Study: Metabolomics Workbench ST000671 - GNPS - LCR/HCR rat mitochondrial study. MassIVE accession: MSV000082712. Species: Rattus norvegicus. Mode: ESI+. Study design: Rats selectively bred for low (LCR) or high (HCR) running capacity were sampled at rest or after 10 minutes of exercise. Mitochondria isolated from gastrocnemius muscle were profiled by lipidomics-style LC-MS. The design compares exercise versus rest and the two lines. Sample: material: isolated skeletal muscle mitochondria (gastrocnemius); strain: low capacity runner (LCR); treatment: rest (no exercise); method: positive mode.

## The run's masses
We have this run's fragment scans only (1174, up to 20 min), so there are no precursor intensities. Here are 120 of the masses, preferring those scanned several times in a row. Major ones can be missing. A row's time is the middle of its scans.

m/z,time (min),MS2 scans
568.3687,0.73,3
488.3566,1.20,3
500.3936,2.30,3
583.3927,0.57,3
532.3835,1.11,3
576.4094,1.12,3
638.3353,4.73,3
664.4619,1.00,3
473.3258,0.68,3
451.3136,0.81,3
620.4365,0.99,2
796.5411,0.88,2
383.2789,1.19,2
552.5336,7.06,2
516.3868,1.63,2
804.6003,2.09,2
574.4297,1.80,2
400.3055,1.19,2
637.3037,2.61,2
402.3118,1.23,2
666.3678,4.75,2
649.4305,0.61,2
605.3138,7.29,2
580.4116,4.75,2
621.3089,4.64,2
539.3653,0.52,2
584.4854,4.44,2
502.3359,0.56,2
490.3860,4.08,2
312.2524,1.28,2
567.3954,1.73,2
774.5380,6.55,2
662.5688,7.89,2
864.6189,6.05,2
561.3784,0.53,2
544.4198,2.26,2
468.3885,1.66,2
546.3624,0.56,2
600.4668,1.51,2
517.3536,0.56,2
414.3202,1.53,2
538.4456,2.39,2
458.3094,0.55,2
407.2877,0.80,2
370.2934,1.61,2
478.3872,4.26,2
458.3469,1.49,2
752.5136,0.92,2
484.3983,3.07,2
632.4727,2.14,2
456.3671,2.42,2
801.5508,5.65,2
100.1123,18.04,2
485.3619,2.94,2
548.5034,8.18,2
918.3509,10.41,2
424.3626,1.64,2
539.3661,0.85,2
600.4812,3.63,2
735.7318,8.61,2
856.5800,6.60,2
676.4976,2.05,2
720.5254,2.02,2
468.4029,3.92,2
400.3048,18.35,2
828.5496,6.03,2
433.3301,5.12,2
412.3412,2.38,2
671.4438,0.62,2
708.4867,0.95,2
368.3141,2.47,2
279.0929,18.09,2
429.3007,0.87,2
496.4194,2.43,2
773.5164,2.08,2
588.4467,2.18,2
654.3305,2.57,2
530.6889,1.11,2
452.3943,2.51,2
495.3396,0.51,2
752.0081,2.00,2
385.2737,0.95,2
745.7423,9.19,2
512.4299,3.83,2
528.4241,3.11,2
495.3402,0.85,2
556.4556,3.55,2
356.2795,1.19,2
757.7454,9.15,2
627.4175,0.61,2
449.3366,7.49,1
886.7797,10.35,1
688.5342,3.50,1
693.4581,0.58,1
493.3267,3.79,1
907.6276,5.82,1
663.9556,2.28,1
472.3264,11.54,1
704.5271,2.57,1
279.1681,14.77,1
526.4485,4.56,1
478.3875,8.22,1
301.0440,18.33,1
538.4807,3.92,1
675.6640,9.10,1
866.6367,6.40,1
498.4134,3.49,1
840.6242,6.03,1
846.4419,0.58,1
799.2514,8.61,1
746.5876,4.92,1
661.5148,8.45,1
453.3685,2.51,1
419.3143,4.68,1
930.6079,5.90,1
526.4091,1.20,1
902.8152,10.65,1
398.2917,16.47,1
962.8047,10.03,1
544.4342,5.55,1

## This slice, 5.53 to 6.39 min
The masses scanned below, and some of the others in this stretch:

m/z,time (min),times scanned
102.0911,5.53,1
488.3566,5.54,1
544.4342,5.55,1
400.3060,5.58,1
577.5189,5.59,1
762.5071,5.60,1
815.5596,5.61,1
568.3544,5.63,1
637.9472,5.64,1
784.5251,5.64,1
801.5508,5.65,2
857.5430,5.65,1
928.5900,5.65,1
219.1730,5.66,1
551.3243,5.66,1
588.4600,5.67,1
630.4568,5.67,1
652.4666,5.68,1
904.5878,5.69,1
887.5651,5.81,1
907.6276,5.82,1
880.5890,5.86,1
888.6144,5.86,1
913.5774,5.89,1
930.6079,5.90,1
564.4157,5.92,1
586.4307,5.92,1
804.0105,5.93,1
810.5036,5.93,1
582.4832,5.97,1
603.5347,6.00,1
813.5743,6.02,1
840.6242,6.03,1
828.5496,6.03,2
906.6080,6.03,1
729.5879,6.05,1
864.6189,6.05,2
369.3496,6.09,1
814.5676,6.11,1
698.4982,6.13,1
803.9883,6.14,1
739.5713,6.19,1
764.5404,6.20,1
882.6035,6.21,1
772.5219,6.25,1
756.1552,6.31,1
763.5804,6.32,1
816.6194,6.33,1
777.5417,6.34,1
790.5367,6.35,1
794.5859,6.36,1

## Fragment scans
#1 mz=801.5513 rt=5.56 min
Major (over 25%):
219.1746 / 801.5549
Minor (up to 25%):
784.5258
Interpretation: Tentatively Irganox 3114, CC(C)(C)c1cc(Cn2c(=O)n(Cc3cc(C(C)(C)C)c(O)c(C(C)(C)C)c3)c(=O)n(Cc3cc(C(C)(C)C)c(O)c(C(C)(C)C)c3)c2=O)cc(C(C)(C)C)c1O (C48H69N3O6, [M+NH4]+). Class: Benzene and substituted derivatives.
Assigned peaks: 219.1746 = C15H23O+ | 784.5258 = C48H70N3O6+ (NH3 lost) | 801.5549 = C48H73N4O6+ precursor
Possible structures for C48H69N3O6 [M+NH4]+ (probability): Irganox 3114, CC(C)(C)c1cc(Cn2c(=O)n(Cc3cc(C(C)(C)C)c(O)c(C(C)(C)C)c3)c(=O)n(Cc3cc(C(C)(C)C)c(O)c(C(C)(C)C)c3)c2=O)cc(C(C)(C)C)c1O 0.65 | other 0.35

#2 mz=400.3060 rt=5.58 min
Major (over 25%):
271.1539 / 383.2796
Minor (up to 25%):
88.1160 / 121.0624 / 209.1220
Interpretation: Precursor loses NH3 to 383.2796. Candidate ion formulas, none certain: C22H42NO5+, score 0.25.

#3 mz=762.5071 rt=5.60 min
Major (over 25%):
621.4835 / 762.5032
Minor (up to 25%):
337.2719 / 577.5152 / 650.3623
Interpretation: Lipid: PE 38:7 (C43H72NO8P, [M+H]+).

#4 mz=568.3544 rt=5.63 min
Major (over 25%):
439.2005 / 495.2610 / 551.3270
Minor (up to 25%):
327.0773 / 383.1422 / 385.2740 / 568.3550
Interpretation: Ion C34H51NO4P+, likely [M+NH4]+ of C34H47O4P; structure open.
Assigned peaks: 327.0773 = C18H16O4P+ | 383.1422 = C22H24O4P+ | 551.3270 = C34H48O4P+ (NH3 lost) | 568.3550 = C34H51NO4P+ precursor
Possible structures for C34H47O4P [M+NH4]+ (probability): bis(2,4-ditert-butylphenyl) phenyl phosphate, CC(C)(C)c1ccc(OP(=O)(Oc2ccccc2)Oc2ccc(C(C)(C)C)cc2C(C)(C)C)c(C(C)(C)C)c1 0.22 | CC(C)(C)c1ccc(OP(=O)(Oc2ccc(C(C)(C)C)cc2)Oc2ccc(C(C)(C)C)cc2C(C)(C)C)cc1 (in silico) 0.12 | other 0.66

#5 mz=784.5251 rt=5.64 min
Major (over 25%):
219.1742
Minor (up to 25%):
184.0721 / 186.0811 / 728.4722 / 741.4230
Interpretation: Elutes with scan 1, and together they fit one molecule, C48H69N3O6, as [M+NH4]+ there and [M+H]+ here. The ion is then C48H70N3O6+.
Assigned peaks: 219.1742 = C15H23O+

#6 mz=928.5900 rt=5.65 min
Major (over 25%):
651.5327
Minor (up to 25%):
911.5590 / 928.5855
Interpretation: A weak lead: PI 40:6, C49H83O13P, [M+NH4]+.

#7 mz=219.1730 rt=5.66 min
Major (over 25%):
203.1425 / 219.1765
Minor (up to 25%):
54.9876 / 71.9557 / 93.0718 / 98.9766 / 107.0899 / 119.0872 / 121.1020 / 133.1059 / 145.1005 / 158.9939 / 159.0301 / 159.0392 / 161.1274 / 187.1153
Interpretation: Low-mass fragments fit 145.1005 C11H13+.

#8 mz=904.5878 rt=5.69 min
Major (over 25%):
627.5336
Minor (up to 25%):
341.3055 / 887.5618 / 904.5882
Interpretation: Ion C47H87NO13P+, likely [M+NH4]+ of C47H83O13P; structure open. Class: Glycerophospholipids.
Assigned peaks: 341.3055 = C21H41O3+ | 627.5336 = C41H71O4+ | 887.5618 = C47H84O13P+ (NH3 lost) | 904.5882 = C47H87NO13P+ precursor

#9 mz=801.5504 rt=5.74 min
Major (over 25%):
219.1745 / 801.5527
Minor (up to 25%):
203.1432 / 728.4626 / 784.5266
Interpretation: Tentatively Irganox 3114, CC(C)(C)c1cc(Cn2c(=O)n(Cc3cc(C(C)(C)C)c(O)c(C(C)(C)C)c3)c(=O)n(Cc3cc(C(C)(C)C)c(O)c(C(C)(C)C)c3)c2=O)cc(C(C)(C)C)c1O (C48H69N3O6, [M+NH4]+).
Assigned peaks: 203.1432 = C14H19O+ | 219.1745 = C15H23O+ | 784.5266 = C48H70N3O6+ (NH3 lost) | 801.5527 = C48H73N4O6+ precursor
Possible structures for C48H69N3O6 [M+NH4]+ (probability): Irganox 3114, CC(C)(C)c1cc(Cn2c(=O)n(Cc3cc(C(C)(C)C)c(O)c(C(C)(C)C)c3)c(=O)n(Cc3cc(C(C)(C)C)c(O)c(C(C)(C)C)c3)c2=O)cc(C(C)(C)C)c1O 0.65 | other 0.35

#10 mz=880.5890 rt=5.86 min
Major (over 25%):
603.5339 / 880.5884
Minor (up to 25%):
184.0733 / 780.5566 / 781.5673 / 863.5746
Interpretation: The ion is C45H87NO13P+. Class: Glycerophospholipids.
Assigned peaks: 184.0733 = C5H15NO4P+ | 603.5339 = C39H71O4+ | 780.5566 = C44H79NO8P+ | 880.5884 = C45H87NO13P+ precursor

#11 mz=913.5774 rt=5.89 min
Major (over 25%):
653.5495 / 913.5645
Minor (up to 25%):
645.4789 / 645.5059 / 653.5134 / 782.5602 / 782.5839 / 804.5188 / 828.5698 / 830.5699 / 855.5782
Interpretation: A weak lead: PI 40:5, C49H85O13P, [M+H]+.
Assigned peaks: 782.5839 = C45H83O8P+• | 855.5782 = C47H84O11P+ (C2H2O2 lost)

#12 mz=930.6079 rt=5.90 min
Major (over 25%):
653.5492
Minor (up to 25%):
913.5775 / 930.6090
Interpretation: Ion C49H89NO13P+, likely [M+NH4]+ of C49H85O13P; structure open. Class: Glycerophospholipids.
Assigned peaks: 913.5775 = C49H86O13P+ (NH3 lost) | 930.6090 = C49H89NO13P+ precursor

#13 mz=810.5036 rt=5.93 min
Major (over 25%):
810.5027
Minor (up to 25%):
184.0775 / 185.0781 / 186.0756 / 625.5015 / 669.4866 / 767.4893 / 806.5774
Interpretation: Tentative composition C47H73NO8P+.

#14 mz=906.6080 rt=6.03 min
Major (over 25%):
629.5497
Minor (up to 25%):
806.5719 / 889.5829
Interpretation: Level 3: PI 38:3 | C47H85O13P | [M+NH4]+. Sum composition; the individual chains are not resolved.
Assigned peaks: 629.5497 = C41H73O4+ | 889.5829 = C47H86O13P+ (NH3 lost)

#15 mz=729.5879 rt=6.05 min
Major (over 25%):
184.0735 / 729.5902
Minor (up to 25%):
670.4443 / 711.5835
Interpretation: Lipid: SM 36:2;O2 (C41H81N2O6P, [M+H]+).
Assigned peaks: 184.0735 = C5H15NO4P+ | 729.5902 = C41H82N2O6P+ precursor

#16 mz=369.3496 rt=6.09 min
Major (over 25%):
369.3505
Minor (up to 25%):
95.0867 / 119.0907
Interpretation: Tentative composition C27H45+. A better scan would help confirm this.

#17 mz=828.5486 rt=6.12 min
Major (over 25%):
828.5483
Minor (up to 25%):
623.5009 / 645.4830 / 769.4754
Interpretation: Ion C46H80NNaO8P+, likely [M+Na]+ of C46H80NO8P; structure open. Class: Glycerophospholipids.
Assigned peaks: 769.4754 = C43H71NaO8P+ (C3H9N lost) | 828.5483 = C46H80NNaO8P+ precursor

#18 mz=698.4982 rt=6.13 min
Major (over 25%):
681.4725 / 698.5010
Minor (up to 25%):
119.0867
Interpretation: Tentative composition C42H68NO7+.
Assigned peaks: 681.4725 = C42H65O7+ (NH3 lost) | 698.5010 = C42H68NO7+ precursor
Possible structures for C42H64O7 [M+NH4]+ (probability): CCCCCCCCCCCCCCCCCC(=O)OCC(O)C1OC(c2ccc(C)c(C)c2)OC2COC(c3ccc(C)c(C)c3)OC21 0.14 | other 0.86

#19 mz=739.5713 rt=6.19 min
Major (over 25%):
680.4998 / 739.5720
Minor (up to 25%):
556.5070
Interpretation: Ion C40H81N2NaO6P+, likely [M+Na]+ of C40H81N2O6P; structure open. Class: Sphingolipids.
Assigned peaks: 680.4998 = C37H72NNaO6P+ (C3H9N lost) | 739.5720 = C40H81N2NaO6P+ precursor

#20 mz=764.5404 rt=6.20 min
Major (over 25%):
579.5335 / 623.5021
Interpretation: phosphatidylserine; PS 34:0; C40H78NO10P; [M+H]+.
Assigned peaks: 579.5335 = C37H71O4+ | 623.5021 = C34H72O7P+

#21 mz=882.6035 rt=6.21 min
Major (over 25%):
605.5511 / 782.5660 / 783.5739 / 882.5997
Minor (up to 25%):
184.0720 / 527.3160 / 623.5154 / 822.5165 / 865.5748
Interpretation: Formula only (level 4): ion C45H89NO13P+; adduct uncertain.
Assigned peaks: 605.5511 = C39H73O4+ | 783.5739 = C41H84O11P+ (C4H5NO2 lost) | 882.5997 = C45H89NO13P+ precursor

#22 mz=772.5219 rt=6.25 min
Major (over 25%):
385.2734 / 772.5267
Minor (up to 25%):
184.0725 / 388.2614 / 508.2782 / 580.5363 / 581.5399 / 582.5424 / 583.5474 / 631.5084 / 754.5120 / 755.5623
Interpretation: Ion C45H75NO7P+, likely [M+H]+ of C45H74NO7P; structure open.
Assigned peaks: 388.2614 = C20H39NO4P+ | 583.5474 = C40H71O2+ | 631.5084 = C43H67O3+ | 772.5267 = C45H75NO7P+ precursor

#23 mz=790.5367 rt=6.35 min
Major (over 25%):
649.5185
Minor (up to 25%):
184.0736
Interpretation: Tentative composition C45H77NO8P+.
Assigned peaks: 184.0736 = C5H15NO4P+ | 649.5185 = C43H69O4+

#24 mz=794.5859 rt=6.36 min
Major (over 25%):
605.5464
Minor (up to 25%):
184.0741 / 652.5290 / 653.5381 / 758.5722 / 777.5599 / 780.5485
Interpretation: phosphatidylglycerol (or its isomer BMP); PG 36:1; C42H81O10P; [M+NH4]+.
Assigned peaks: 653.5381 = C39H73O7+ | 758.5722 = C42H81NO8P+ (2 H2O lost)

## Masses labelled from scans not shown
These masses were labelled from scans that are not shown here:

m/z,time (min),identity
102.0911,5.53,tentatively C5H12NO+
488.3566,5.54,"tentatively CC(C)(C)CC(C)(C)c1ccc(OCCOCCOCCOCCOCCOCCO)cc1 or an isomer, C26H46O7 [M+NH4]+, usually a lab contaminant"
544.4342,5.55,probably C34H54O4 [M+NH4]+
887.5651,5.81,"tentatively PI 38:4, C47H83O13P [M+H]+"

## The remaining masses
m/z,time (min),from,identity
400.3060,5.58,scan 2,unlabelled
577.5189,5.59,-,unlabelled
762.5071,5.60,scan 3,"PE 38:7, C43H72NO8P [M+H]+"
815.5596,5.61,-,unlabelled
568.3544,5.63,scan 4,probably C34H47O4P [M+NH4]+
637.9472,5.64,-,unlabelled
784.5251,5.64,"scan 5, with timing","probably [M+H]+ of the molecule that gives 801.5508 (tentatively Irganox 3114), usually a lab contaminant"
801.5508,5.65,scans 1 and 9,"tentatively Irganox 3114, C48H69N3O6 [M+NH4]+, usually a lab contaminant"
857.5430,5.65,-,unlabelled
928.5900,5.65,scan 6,"tentatively PI 40:6, C49H83O13P [M+NH4]+"
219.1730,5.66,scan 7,unlabelled
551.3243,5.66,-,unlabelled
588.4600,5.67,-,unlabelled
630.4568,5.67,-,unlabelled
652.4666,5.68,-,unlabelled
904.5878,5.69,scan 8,probably C47H83O13P [M+NH4]+
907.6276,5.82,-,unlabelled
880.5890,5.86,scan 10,C45H87NO13P+
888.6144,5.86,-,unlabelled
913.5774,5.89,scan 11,"tentatively PI 40:5, C49H85O13P [M+H]+"
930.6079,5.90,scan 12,probably C49H85O13P [M+NH4]+
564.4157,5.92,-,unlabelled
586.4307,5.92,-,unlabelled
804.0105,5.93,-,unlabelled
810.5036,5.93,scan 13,tentatively C47H73NO8P+
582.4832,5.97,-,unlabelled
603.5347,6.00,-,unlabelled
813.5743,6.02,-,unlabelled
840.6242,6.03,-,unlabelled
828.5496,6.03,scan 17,probably C46H80NO8P [M+Na]+
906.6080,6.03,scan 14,"PI 38:3, C47H85O13P [M+NH4]+"
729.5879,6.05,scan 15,"SM 36:2;O2, C41H81N2O6P [M+H]+"
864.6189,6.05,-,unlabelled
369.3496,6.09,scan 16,tentatively C27H45+
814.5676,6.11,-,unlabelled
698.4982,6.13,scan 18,tentatively C42H68NO7+
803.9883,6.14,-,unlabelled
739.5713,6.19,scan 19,probably C40H81N2O6P [M+Na]+
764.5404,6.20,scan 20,"PS 34:0, C40H78NO10P [M+H]+"
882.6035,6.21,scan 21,C45H89NO13P+
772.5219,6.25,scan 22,probably C45H74NO7P [M+H]+
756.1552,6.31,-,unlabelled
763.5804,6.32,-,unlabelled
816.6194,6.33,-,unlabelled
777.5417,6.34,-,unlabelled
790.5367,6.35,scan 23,tentatively C45H77NO8P+
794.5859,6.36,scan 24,"PG 36:1 or its isomer BMP, C42H81O10P [M+NH4]+"

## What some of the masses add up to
- At 5.65 min, 2 masses probably come from one molecule, tentatively Irganox 3114 (C48H69N3O6), usually a lab contaminant: 801.5508 [M+NH4]+ and 784.5251 [M+H]+.